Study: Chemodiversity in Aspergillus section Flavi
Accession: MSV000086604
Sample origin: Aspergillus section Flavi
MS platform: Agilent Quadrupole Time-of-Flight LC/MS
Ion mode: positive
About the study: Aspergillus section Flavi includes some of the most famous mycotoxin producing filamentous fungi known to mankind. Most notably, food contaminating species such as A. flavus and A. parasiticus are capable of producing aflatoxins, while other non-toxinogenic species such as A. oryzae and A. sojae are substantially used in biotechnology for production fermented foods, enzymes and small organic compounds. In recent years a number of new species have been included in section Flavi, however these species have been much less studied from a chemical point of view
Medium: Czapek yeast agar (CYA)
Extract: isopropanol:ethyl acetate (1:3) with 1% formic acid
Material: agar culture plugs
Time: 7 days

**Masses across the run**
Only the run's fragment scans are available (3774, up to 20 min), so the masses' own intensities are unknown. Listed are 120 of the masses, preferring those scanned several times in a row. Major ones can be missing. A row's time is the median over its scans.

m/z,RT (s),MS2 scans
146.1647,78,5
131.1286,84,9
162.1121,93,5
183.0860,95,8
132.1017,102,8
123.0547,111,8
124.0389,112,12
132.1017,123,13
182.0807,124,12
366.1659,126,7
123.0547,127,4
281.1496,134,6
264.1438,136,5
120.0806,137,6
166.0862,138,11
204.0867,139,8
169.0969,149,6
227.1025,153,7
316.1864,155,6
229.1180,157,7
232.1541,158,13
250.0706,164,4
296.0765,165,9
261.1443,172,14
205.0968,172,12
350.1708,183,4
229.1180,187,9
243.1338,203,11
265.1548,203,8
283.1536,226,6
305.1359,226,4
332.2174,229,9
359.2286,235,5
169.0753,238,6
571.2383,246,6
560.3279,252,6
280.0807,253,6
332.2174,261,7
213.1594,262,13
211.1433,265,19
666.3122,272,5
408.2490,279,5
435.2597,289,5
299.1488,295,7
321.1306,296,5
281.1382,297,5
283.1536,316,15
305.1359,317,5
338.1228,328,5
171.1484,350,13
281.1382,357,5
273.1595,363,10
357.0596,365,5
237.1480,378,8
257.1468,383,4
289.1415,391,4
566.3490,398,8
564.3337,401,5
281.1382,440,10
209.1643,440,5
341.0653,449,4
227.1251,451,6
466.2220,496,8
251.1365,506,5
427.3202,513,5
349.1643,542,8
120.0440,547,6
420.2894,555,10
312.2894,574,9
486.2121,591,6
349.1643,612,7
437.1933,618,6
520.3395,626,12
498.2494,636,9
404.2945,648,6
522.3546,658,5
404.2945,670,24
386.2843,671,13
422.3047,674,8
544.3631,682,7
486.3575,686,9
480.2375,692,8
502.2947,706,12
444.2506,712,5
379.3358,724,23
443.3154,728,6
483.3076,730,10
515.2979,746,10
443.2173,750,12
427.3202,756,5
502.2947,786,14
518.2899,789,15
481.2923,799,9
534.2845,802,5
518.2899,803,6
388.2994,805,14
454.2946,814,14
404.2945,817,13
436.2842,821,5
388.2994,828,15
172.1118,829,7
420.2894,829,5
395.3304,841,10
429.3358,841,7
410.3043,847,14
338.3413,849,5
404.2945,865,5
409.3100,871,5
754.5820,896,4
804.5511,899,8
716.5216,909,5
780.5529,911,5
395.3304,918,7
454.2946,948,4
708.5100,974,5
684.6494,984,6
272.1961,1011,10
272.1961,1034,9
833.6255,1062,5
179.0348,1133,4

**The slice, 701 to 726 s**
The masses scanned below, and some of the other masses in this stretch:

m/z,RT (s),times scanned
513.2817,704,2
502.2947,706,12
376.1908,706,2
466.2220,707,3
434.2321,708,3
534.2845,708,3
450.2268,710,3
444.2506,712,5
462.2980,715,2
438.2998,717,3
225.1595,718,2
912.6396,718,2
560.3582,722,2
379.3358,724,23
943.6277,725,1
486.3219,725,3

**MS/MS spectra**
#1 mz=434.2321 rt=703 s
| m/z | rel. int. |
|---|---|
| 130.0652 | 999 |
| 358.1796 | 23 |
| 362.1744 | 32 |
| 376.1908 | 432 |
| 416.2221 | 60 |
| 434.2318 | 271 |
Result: C27H32NO4+; most likely C27H31NO4 as [M+H]+. No structure assigned. Estimated probability 0.97. Likely class: Naphthopyrans.
Candidates for C27H31NO4 [M+H]+, with the chance of each:
CC1(C)OC23CCC4(C)C(O)(CCC5Cc6c([nH]c7ccccc67)C54C)C2=CC(=O)C1O3 24%
CC1(C)OC23CCC4(C)C(=C2CC(=O)C1O3)C(O)CC1Cc2c([nH]c3ccccc23)C14C 9%
CC1(C)OC23CCC4(C)C(CCC5(O)Cc6c([nH]c7ccccc67)C54C)C2=CC(=O)C1O3 (in silico) 7%
none of these 60%
Peak formulas, by exact mass:
434.2318 C27H32NO4+ (precursor)
416.2221 C27H30NO3+
376.1908 C24H26NO3+
130.0652 C9H8N+

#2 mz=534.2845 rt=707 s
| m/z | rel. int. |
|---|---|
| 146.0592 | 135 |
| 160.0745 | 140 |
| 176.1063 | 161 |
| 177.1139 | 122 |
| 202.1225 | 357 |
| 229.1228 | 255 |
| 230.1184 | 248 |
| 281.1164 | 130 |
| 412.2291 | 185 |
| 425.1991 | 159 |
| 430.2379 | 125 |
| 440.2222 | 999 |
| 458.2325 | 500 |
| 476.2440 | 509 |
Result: C32H40NO6+; most likely C32H39NO6 as [M+H]+. No structure assigned. Estimated probability 0.80.
Candidates for C32H39NO6 [M+H]+, with the chance of each:
C=CC(C)(C)c1ccc2c(c1)NC(=O)C1(C)C(CCC3(O)C4=CC(=O)C5OC4(CCC31C)OC5(C)C)CC2=O (in silico) 11%
C=CC(C)(C)c1ccc2c(c1)NC(=O)C1(C)C(CCC3(O)C4=CC(=O)C(C(C)(C)O)OC4=CCC31C)CC2=O (in silico) 3%
none of these 86%
Peak formulas, by exact mass:
476.2440 C29H34NO5+
458.2325 C29H32NO4+
440.2222 C29H30NO3+
430.2379 C28H32NO3+
281.1164 C18H17O3+
229.1228 C15H17O2+
202.1225 C13H16NO+
176.1063 C11H14NO+
160.0745 C10H10NO+
146.0592 C9H8NO+

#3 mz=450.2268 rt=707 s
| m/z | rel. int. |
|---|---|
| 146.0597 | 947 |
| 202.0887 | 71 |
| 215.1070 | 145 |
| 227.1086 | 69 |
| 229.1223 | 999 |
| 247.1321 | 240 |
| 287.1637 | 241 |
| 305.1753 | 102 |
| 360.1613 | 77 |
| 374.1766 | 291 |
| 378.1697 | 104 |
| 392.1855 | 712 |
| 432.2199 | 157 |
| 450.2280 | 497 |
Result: C27H32NO5+; most likely C27H31NO5 as [M+H]+. No structure assigned. Estimated probability 0.85. Likely class: Naphthopyrans.
Peak formulas, by exact mass:
450.2280 C27H32NO5+ (precursor)
392.1855 C24H26NO4+
378.1697 C23H24NO4+
305.1753 C18H25O4+
287.1637 C18H23O3+
247.1321 C15H19O3+
229.1223 C15H17O2+
215.1070 C14H15O2+
146.0597 C9H8NO+

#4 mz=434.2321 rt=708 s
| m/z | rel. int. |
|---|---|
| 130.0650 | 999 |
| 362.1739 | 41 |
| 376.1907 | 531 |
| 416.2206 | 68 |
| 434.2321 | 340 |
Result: Composition C27H32NO4+; not identified further. Estimated probability 1.00. Likely class: Naphthopyrans.
Peak formulas, by exact mass:
434.2321 C27H32NO4+ (precursor)
416.2206 C27H30NO3+
376.1907 C24H26NO3+
362.1739 C23H24NO3+
130.0650 C9H8N+

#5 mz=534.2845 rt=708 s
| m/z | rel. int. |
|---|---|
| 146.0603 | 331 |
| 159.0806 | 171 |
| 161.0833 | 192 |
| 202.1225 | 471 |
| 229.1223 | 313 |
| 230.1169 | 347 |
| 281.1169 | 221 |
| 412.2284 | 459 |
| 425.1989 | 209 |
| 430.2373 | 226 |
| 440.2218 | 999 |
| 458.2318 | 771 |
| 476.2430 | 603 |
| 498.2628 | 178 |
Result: C32H40NO6+; most likely C32H39NO6 as [M+H]+. No structure assigned. Estimated probability 0.80.
Candidates for C32H39NO6 [M+H]+, with the chance of each:
C=CC(C)(C)c1ccc2c(c1)NC(=O)C1(C)C(CCC3(O)C4=CC(=O)C5OC4(CCC31C)OC5(C)C)CC2=O (in silico) 11%
C=CC(C)(C)c1ccc2c(c1)NC(=O)C1(C)C(CCC3(O)C4=CC(=O)C(C(C)(C)O)OC4=CCC31C)CC2=O (in silico) 3%
none of these 86%
Peak formulas, by exact mass:
498.2628 C32H36NO4+
476.2430 C29H34NO5+
458.2318 C29H32NO4+
440.2218 C29H30NO3+
430.2373 C28H32NO3+
412.2284 C28H30NO2+
281.1169 C18H17O3+
230.1169 C14H16NO2+
229.1223 C15H17O2+
202.1225 C13H16NO+
161.0833 C10H11NO+•
159.0806 C11H11O+
146.0603 C9H8NO+

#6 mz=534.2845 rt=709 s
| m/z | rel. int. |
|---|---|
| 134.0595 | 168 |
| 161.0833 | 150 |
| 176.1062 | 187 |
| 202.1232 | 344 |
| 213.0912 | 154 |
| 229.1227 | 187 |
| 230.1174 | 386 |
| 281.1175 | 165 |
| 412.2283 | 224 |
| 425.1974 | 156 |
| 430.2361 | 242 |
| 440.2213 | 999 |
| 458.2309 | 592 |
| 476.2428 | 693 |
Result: C32H40NO6+; most likely C32H39NO6 as [M+H]+. No structure assigned. Estimated probability 0.79.
Candidates for C32H39NO6 [M+H]+, with the chance of each:
C=CC(C)(C)c1ccc2c(c1)NC(=O)C1(C)C(CCC3(O)C4=CC(=O)C5OC4(CCC31C)OC5(C)C)CC2=O (in silico) 11%
C=CC(C)(C)c1ccc2c(c1)NC(=O)C1(C)C(CCC3(O)C4=CC(=O)C(C(C)(C)O)OC4=CCC31C)CC2=O (in silico) 3%
none of these 86%
Peak formulas, by exact mass:
476.2428 C29H34NO5+
458.2309 C29H32NO4+
440.2213 C29H30NO3+
430.2361 C28H32NO3+
412.2283 C28H30NO2+
281.1175 C18H17O3+
230.1174 C14H16NO2+
229.1227 C15H17O2+
213.0912 C14H13O2+
202.1232 C13H16NO+
176.1062 C11H14NO+
161.0833 C10H11NO+•
134.0595 C8H8NO+

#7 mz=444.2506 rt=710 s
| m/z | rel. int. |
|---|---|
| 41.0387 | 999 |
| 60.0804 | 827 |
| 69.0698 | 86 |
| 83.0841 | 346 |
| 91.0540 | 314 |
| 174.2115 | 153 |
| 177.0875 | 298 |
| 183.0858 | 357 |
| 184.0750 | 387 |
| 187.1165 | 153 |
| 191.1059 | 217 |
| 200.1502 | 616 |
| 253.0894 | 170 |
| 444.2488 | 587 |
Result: Low-mass fragments fit 91.0540 C7H7+, 69.0698 C5H9+, 60.0804 C3H10N+, 41.0387 C3H5+. No confident formula. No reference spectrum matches.

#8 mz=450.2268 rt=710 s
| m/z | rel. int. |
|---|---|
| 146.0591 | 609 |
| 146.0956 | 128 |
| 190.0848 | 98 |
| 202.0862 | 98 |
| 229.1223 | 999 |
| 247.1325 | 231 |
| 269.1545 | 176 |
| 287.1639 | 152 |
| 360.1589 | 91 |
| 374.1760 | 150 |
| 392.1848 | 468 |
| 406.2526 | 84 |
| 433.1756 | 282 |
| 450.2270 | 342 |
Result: C27H32NO5+; most likely C27H31NO5 as [M+H]+. No structure assigned. Estimated probability 0.82. Likely class: Naphthopyrans.
Peak formulas, by exact mass:
450.2270 C27H32NO5+ (precursor)
392.1848 C24H26NO4+
374.1760 C24H24NO3+
360.1589 C23H22NO3+
287.1639 C18H23O3+
247.1325 C15H19O3+
229.1223 C15H17O2+
202.0862 C12H12NO2+
146.0956 C10H12N+
146.0591 C9H8NO+

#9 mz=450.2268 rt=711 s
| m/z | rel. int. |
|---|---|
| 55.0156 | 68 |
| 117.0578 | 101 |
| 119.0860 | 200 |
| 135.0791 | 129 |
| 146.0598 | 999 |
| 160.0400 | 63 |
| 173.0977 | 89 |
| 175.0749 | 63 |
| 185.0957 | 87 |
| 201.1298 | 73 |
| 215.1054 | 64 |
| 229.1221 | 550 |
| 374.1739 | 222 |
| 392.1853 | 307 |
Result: Composition C27H32NO5+; not identified further. Estimated probability 0.90.
Peak formulas, by exact mass:
392.1853 C24H26NO4+
374.1739 C24H24NO3+
229.1221 C15H17O2+
215.1054 C14H15O2+
185.0957 C13H13O+
175.0749 C11H11O2+
146.0598 C9H8NO+
119.0860 C9H11+
117.0578 C8H7N+•

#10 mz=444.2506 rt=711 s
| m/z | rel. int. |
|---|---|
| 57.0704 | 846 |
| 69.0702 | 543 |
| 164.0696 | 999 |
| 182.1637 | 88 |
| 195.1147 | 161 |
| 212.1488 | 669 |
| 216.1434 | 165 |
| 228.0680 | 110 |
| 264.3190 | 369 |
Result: Low-mass fragments fit 69.0702 C5H9+, 57.0704 C4H9+. No confident formula. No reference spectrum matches.

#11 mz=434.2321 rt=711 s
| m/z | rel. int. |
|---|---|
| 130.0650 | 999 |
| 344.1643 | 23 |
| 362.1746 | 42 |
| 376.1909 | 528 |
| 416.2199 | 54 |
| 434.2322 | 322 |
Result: C27H32NO4+; most likely C27H31NO4 as [M+H]+. No structure assigned. Estimated probability 0.97. Likely class: Naphthopyrans.
Candidates for C27H31NO4 [M+H]+, with the chance of each:
CC1(C)OC23CCC4(C)C(O)(CCC5Cc6c([nH]c7ccccc67)C54C)C2=CC(=O)C1O3 24%
CC1(C)OC23CCC4(C)C(=C2CC(=O)C1O3)C(O)CC1Cc2c([nH]c3ccccc23)C14C 9%
CC1(C)OC23CCC4(C)C(CCC5(O)Cc6c([nH]c7ccccc67)C54C)C2=CC(=O)C1O3 (in silico) 7%
none of these 60%
Peak formulas, by exact mass:
434.2322 C27H32NO4+ (precursor)
416.2199 C27H30NO3+
376.1909 C24H26NO3+
362.1746 C23H24NO3+
130.0650 C9H8N+

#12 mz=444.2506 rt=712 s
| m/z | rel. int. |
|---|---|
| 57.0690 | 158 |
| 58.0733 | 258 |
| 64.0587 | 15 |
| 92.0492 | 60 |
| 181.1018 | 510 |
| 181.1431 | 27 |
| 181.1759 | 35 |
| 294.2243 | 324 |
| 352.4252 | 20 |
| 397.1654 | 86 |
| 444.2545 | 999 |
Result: Low-mass fragments fit 92.0492 C6H6N+, 57.0690 C4H9+. No confident formula. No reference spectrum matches.

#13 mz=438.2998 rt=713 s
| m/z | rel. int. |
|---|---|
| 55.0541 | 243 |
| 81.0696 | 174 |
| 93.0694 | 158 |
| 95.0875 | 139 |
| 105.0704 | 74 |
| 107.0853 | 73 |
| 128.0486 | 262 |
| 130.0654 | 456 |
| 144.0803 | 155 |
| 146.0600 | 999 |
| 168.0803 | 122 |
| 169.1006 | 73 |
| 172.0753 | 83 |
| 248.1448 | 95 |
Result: Ion formula probably C28H40NO3+. Estimated probability 0.80.
Peak formulas, by exact mass:
172.0753 C11H10NO+
169.1006 C13H13+
168.0803 C12H10N+
146.0600 C9H8NO+
144.0803 C10H10N+
130.0654 C9H8N+
128.0486 C9H6N+
107.0853 C8H11+
105.0704 C8H9+
93.0694 C7H9+
81.0696 C6H9+
55.0541 C4H7+

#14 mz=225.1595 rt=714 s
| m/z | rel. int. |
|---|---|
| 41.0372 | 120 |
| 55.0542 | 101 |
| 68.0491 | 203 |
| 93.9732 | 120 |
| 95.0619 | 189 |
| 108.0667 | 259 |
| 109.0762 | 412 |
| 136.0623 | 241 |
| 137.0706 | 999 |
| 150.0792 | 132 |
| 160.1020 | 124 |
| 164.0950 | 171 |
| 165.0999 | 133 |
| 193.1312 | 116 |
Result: Tentatively Aspergillic acid, CCC(C)c1cnc(CC(C)C)c(=O)n1O (C12H20N2O2, [M+H]+). Estimated probability 0.61. Likely class: Diazines. A better scan would help confirm this.
Candidates for C12H20N2O2 [M+H]+, with the chance of each:
Aspergillic acid, CCC(C)c1cnc(CC(C)C)c(=O)n1O 61%
Neoaspergillic acid, CC(C)Cc1ncc(CC(C)C)[n+]([O-])c1O 10%
none of these 29%
Peak formulas, by exact mass:
164.0950 C9H12N2O+•
150.0792 C8H10N2O+•
137.0706 C7H9N2O+
136.0623 C7H8N2O+•
109.0762 C6H9N2+
68.0491 C4H6N+
55.0542 C4H7+

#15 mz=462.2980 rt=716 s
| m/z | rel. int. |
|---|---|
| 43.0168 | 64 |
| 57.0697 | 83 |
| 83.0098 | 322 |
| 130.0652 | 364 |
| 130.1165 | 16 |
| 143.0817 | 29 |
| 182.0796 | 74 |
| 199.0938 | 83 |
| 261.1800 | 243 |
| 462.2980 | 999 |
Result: Low-mass fragments fit 130.0652 C9H8N+, 57.0697 C4H9+. No confident formula. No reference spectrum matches.

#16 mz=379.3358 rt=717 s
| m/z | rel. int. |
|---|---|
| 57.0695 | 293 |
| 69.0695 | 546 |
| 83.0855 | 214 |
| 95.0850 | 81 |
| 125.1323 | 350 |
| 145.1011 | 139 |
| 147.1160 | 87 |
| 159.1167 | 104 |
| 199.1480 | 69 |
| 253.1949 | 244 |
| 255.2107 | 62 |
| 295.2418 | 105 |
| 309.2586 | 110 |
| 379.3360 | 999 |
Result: Composition C28H43+; not identified further. Estimated probability 1.00. Likely class: Steroids and steroid derivatives.
Candidates, with the chance of each:
Ergosterol, CC(C)C(C)C=CC(C)C1CCC2C3=CC=C4CC(O)CCC4(C)C3CCC21C as [M+H-H2O]+ 26%
CC(C)C(C)C=CC(C)C1CCC2C3C(O)C=C4CC(O)CCC4(C)C3CCC12C as [M+H-2H2O]+ 8%
CC1=C(C=CC2=CCCC3(C)C2CCC3C(C)C=CC(C)C(C)C)CC(O)CC1 as [M+H-H2O]+ 4%
ergosta-7,22-diene-3beta,6beta-diol, CC(C)C(C)C=CC(C)C1CCC2C3=CC(O)C4CC(O)CCC4(C)C3CCC21C as [M+H-2H2O]+ 3%
none of these 59%
Peak formulas, by exact mass:
379.3360 C28H43+ (precursor)
309.2586 C23H33+
295.2418 C22H31+
255.2107 C19H27+
253.1949 C19H25+
199.1480 C15H19+
159.1167 C12H15+
147.1160 C11H15+
145.1011 C11H13+
125.1323 C9H17+
95.0850 C7H11+
83.0855 C6H11+
69.0695 C5H9+
57.0695 C4H9+

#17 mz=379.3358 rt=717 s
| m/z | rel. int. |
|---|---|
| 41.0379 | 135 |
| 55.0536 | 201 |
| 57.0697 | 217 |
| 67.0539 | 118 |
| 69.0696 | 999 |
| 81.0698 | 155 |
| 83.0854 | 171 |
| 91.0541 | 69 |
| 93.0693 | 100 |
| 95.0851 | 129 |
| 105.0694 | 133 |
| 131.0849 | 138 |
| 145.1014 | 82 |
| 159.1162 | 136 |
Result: Composition C28H43+; not identified further. Estimated probability 0.98. Likely class: Steroids and steroid derivatives. A better scan would help confirm this.
Candidates, with the chance of each:
Ergosterol, CC(C)C(C)C=CC(C)C1CCC2C3=CC=C4CC(O)CCC4(C)C3CCC21C as [M+H-H2O]+ 23%
CC(C)C(C)C=CC(C)C1CCC2C3C(O)C=C4CC(O)CCC4(C)C3CCC12C as [M+H-2H2O]+ 7%
CC1=C(C=CC2=CCCC3(C)C2CCC3C(C)C=CC(C)C(C)C)CC(O)CC1 as [M+H-H2O]+ 4%
ergosta-7,22-diene-3beta,6beta-diol, CC(C)C(C)C=CC(C)C1CCC2C3=CC(O)C4CC(O)CCC4(C)C3CCC21C as [M+H-2H2O]+ 3%
none of these 63%
Peak formulas, by exact mass:
159.1162 C12H15+
145.1014 C11H13+
131.0849 C10H11+
105.0694 C8H9+
95.0851 C7H11+
93.0693 C7H9+
91.0541 C7H7+
83.0854 C6H11+
81.0698 C6H9+
69.0696 C5H9+
67.0539 C5H7+
57.0697 C4H9+
55.0536 C4H7+
41.0379 C3H5+

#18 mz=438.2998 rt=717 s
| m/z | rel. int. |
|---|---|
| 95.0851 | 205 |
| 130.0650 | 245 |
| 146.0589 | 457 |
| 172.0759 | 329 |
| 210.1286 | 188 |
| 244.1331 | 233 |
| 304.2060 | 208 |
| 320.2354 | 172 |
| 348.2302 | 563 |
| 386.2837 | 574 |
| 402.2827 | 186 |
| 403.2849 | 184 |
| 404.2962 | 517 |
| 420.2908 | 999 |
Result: Ion formula probably C28H40NO3+. Estimated probability 0.88.
Candidates for C28H39NO3 [M+H]+, with the chance of each:
Terpendole e, CC(C)(O)C1CC(O)C2(C)C(CCC3(C)C2CCC2Cc4c([nH]c5ccccc45)C23C)O1 21%
none of these 79%
Peak formulas, by exact mass:
420.2908 C28H38NO2+
403.2849 C28H37NO+•
348.2302 C24H30NO+
320.2354 C23H30N+
304.2060 C22H26N+
244.1331 C15H18NO2+
172.0759 C11H10NO+
146.0589 C9H8NO+
130.0650 C9H8N+
95.0851 C7H11+

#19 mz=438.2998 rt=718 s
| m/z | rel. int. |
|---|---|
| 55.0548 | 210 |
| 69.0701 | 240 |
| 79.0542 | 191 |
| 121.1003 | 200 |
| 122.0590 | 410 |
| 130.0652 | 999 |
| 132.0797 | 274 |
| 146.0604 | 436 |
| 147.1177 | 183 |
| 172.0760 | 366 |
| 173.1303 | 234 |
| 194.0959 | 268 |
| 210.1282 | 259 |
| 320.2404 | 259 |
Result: Ion formula probably C28H40NO3+. Estimated probability 0.59.
Candidates for C28H39NO3 [M+H]+, with the chance of each:
Terpendole e, CC(C)(O)C1CC(O)C2(C)C(CCC3(C)C2CCC2Cc4c([nH]c5ccccc45)C23C)O1 19%
none of these 81%
Peak formulas, by exact mass:
210.1282 C15H16N+
194.0959 C14H12N+
172.0760 C11H10NO+
146.0604 C9H8NO+
132.0797 C9H10N+
130.0652 C9H8N+
122.0590 C7H8NO+
121.1003 C9H13+
79.0542 C6H7+
69.0701 C5H9+
55.0548 C4H7+

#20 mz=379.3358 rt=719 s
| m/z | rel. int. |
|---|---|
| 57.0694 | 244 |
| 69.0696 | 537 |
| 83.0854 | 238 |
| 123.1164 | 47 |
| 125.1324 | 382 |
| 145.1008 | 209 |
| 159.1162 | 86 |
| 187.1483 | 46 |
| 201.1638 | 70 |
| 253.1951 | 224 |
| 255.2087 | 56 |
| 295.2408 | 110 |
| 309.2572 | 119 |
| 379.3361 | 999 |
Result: Composition C28H43+; not identified further. Estimated probability 1.00. Likely class: Steroids and steroid derivatives.
Candidates, with the chance of each:
Ergosterol, CC(C)C(C)C=CC(C)C1CCC2C3=CC=C4CC(O)CCC4(C)C3CCC21C as [M+H-H2O]+ 26%
CC(C)C(C)C=CC(C)C1CCC2C3C(O)C=C4CC(O)CCC4(C)C3CCC12C as [M+H-2H2O]+ 8%
CC1=C(C=CC2=CCCC3(C)C2CCC3C(C)C=CC(C)C(C)C)CC(O)CC1 as [M+H-H2O]+ 4%
ergosta-7,22-diene-3beta,6beta-diol, CC(C)C(C)C=CC(C)C1CCC2C3=CC(O)C4CC(O)CCC4(C)C3CCC21C as [M+H-2H2O]+ 3%
none of these 59%
Peak formulas, by exact mass:
379.3361 C28H43+ (precursor)
309.2572 C23H33+
295.2408 C22H31+
253.1951 C19H25+
201.1638 C15H21+
187.1483 C14H19+
159.1162 C12H15+
145.1008 C11H13+
125.1324 C9H17+
123.1164 C9H15+
83.0854 C6H11+
69.0696 C5H9+
57.0694 C4H9+

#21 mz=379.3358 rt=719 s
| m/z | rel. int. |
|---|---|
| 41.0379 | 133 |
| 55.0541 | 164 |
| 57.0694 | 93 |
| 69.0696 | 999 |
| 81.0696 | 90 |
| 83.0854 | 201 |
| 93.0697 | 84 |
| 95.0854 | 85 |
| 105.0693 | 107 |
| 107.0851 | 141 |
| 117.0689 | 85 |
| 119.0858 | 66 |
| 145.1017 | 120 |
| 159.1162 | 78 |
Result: Composition C28H43+; not identified further. Estimated probability 0.98. Likely class: Steroids and steroid derivatives. A better scan would help confirm this.
Candidates, with the chance of each:
Ergosterol, CC(C)C(C)C=CC(C)C1CCC2C3=CC=C4CC(O)CCC4(C)C3CCC21C as [M+H-H2O]+ 23%
CC(C)C(C)C=CC(C)C1CCC2C3C(O)C=C4CC(O)CCC4(C)C3CCC12C as [M+H-2H2O]+ 7%
CC1=C(C=CC2=CCCC3(C)C2CCC3C(C)C=CC(C)C(C)C)CC(O)CC1 as [M+H-H2O]+ 4%
ergosta-7,22-diene-3beta,6beta-diol, CC(C)C(C)C=CC(C)C1CCC2C3=CC(O)C4CC(O)CCC4(C)C3CCC21C as [M+H-2H2O]+ 3%
none of these 63%
Peak formulas, by exact mass:
159.1162 C12H15+
145.1017 C11H13+
119.0858 C9H11+
117.0689 C9H9+
107.0851 C8H11+
105.0693 C8H9+
95.0854 C7H11+
93.0697 C7H9+
83.0854 C6H11+
81.0696 C6H9+
69.0696 C5H9+
57.0694 C4H9+
55.0541 C4H7+
41.0379 C3H5+

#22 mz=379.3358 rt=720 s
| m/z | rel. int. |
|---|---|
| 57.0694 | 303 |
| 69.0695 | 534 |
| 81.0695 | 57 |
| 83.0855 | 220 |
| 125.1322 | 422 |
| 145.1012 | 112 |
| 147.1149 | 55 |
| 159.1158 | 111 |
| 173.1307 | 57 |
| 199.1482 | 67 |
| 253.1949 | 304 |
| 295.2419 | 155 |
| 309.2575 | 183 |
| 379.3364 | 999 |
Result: Composition C28H43+; not identified further. Estimated probability 1.00. Likely class: Steroids and steroid derivatives.
Candidates, with the chance of each:
Ergosterol, CC(C)C(C)C=CC(C)C1CCC2C3=CC=C4CC(O)CCC4(C)C3CCC21C as [M+H-H2O]+ 26%
CC(C)C(C)C=CC(C)C1CCC2C3C(O)C=C4CC(O)CCC4(C)C3CCC12C as [M+H-2H2O]+ 8%
CC1=C(C=CC2=CCCC3(C)C2CCC3C(C)C=CC(C)C(C)C)CC(O)CC1 as [M+H-H2O]+ 4%
ergosta-7,22-diene-3beta,6beta-diol, CC(C)C(C)C=CC(C)C1CCC2C3=CC(O)C4CC(O)CCC4(C)C3CCC21C as [M+H-2H2O]+ 3%
none of these 59%
Peak formulas, by exact mass:
379.3364 C28H43+ (precursor)
309.2575 C23H33+
295.2419 C22H31+
253.1949 C19H25+
199.1482 C15H19+
159.1158 C12H15+
145.1012 C11H13+
125.1322 C9H17+
83.0855 C6H11+
81.0695 C6H9+
69.0695 C5H9+
57.0694 C4H9+

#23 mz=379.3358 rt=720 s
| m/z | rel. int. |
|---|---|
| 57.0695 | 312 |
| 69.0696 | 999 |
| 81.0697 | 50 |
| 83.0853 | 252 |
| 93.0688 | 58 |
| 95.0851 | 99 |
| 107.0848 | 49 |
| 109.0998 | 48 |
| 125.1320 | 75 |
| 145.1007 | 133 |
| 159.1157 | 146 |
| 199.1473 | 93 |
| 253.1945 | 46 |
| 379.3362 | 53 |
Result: Composition C28H43+; not identified further. Estimated probability 1.00. Likely class: Steroids and steroid derivatives.
Candidates, with the chance of each:
Ergosterol, CC(C)C(C)C=CC(C)C1CCC2C3=CC=C4CC(O)CCC4(C)C3CCC21C as [M+H-H2O]+ 26%
CC(C)C(C)C=CC(C)C1CCC2C3C(O)C=C4CC(O)CCC4(C)C3CCC12C as [M+H-2H2O]+ 8%
CC1=C(C=CC2=CCCC3(C)C2CCC3C(C)C=CC(C)C(C)C)CC(O)CC1 as [M+H-H2O]+ 4%
ergosta-7,22-diene-3beta,6beta-diol, CC(C)C(C)C=CC(C)C1CCC2C3=CC(O)C4CC(O)CCC4(C)C3CCC21C as [M+H-2H2O]+ 3%
none of these 59%
Peak formulas, by exact mass:
379.3362 C28H43+ (precursor)
253.1945 C19H25+
199.1473 C15H19+
159.1157 C12H15+
145.1007 C11H13+
125.1320 C9H17+
107.0848 C8H11+
95.0851 C7H11+
93.0688 C7H9+
83.0853 C6H11+
81.0697 C6H9+
69.0696 C5H9+
57.0695 C4H9+

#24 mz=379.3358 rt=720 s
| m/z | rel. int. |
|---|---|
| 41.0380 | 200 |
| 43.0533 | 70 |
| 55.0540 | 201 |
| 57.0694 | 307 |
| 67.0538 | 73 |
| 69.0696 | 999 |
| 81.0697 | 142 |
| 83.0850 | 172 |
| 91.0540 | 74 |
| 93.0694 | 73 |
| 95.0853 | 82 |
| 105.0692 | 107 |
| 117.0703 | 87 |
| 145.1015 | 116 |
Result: Composition C28H43+; not identified further. Estimated probability 0.98. Likely class: Steroids and steroid derivatives. A better scan would help confirm this.
Candidates, with the chance of each:
Ergosterol, CC(C)C(C)C=CC(C)C1CCC2C3=CC=C4CC(O)CCC4(C)C3CCC21C as [M+H-H2O]+ 23%
CC(C)C(C)C=CC(C)C1CCC2C3C(O)C=C4CC(O)CCC4(C)C3CCC12C as [M+H-2H2O]+ 7%
CC1=C(C=CC2=CCCC3(C)C2CCC3C(C)C=CC(C)C(C)C)CC(O)CC1 as [M+H-H2O]+ 4%
ergosta-7,22-diene-3beta,6beta-diol, CC(C)C(C)C=CC(C)C1CCC2C3=CC(O)C4CC(O)CCC4(C)C3CCC21C as [M+H-2H2O]+ 3%
none of these 63%
Peak formulas, by exact mass:
145.1015 C11H13+
117.0703 C9H9+
105.0692 C8H9+
95.0853 C7H11+
93.0694 C7H9+
91.0540 C7H7+
83.0850 C6H11+
81.0697 C6H9+
69.0696 C5H9+
67.0538 C5H7+
57.0694 C4H9+
55.0540 C4H7+
43.0533 C3H7+
41.0380 C3H5+

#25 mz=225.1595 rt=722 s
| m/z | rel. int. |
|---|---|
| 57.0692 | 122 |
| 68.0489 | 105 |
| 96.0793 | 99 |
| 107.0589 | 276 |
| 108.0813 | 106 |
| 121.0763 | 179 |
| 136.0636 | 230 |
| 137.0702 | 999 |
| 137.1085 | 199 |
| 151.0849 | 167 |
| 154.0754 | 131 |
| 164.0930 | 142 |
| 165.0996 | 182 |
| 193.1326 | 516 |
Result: C12H21N2O2+; most likely C12H20N2O2 as [M+H]+. No structure assigned. Estimated probability 0.79.
Candidates for C12H20N2O2 [M+H]+, with the chance of each:
Aspergillic acid, CCC(C)c1cnc(CC(C)C)c(=O)n1O 50%
3,6-di(butan-2-yl)-1-hydroxypyrazin-2-one, CCC(C)c1ncc(C(C)CC)n(O)c1=O 9%
none of these 41%
Peak formulas, by exact mass:
193.1326 C11H17N2O+
137.0702 C7H9N2O+
136.0636 C7H8N2O+•
121.0763 C7H9N2+
108.0813 C7H10N+
68.0489 C4H6N+
57.0692 C4H9+

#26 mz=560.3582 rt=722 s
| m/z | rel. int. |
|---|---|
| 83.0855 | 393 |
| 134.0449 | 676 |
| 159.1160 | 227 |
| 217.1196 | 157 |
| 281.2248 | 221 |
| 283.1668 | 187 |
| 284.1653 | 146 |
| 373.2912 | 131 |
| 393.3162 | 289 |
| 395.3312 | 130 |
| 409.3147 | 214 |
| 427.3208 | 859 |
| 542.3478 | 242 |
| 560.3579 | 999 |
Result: Ion formula probably C32H50NO7+. Estimated probability 0.77.
Peak formulas, by exact mass:
560.3579 C32H50NO7+ (precursor)
542.3478 C32H48NO6+
427.3208 C28H43O3+
395.3312 C28H43O+
393.3162 C28H41O+
284.1653 C18H22NO2+
281.2248 C21H29+
159.1160 C12H15+
134.0449 C4H8NO4+
83.0855 C6H11+

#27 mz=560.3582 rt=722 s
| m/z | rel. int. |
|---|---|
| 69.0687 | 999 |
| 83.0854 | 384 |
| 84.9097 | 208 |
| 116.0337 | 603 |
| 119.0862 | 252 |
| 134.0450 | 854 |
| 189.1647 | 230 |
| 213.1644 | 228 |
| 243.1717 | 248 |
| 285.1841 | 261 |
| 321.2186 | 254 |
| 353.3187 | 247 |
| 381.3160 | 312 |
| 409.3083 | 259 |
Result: C32H50NO7+; most likely C32H49NO7 as [M+H]+. No structure assigned. A better scan would help confirm this. Estimated probability 0.87.
Peak formulas, by exact mass:
409.3083 C28H41O2+
381.3160 C27H41O+
353.3187 C26H41+
285.1841 C19H25O2+
213.1644 C16H21+
134.0450 C4H8NO4+
119.0862 C9H11+
116.0337 C4H6NO3+
83.0854 C6H11+
69.0687 C5H9+

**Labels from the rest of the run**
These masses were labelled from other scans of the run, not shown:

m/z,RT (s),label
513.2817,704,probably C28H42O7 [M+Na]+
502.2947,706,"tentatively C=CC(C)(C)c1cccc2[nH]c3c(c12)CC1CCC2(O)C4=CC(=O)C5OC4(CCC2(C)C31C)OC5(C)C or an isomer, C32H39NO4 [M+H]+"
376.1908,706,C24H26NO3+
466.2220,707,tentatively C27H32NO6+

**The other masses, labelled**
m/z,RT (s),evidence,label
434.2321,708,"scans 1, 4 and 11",probably C27H31NO4 [M+H]+
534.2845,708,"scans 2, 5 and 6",probably C32H39NO6 [M+H]+
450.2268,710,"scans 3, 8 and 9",probably C27H31NO5 [M+H]+
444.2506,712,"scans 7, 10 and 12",no label
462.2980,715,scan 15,no label
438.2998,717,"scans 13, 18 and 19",tentatively C28H40NO3+
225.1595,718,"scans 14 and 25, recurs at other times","tentatively Aspergillic acid, C12H20N2O2 [M+H]+ (perhaps background, or a peak's tail)"
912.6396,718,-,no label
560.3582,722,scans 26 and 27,probably C32H49NO7 [M+H]+
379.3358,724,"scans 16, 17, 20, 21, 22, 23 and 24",C28H43+
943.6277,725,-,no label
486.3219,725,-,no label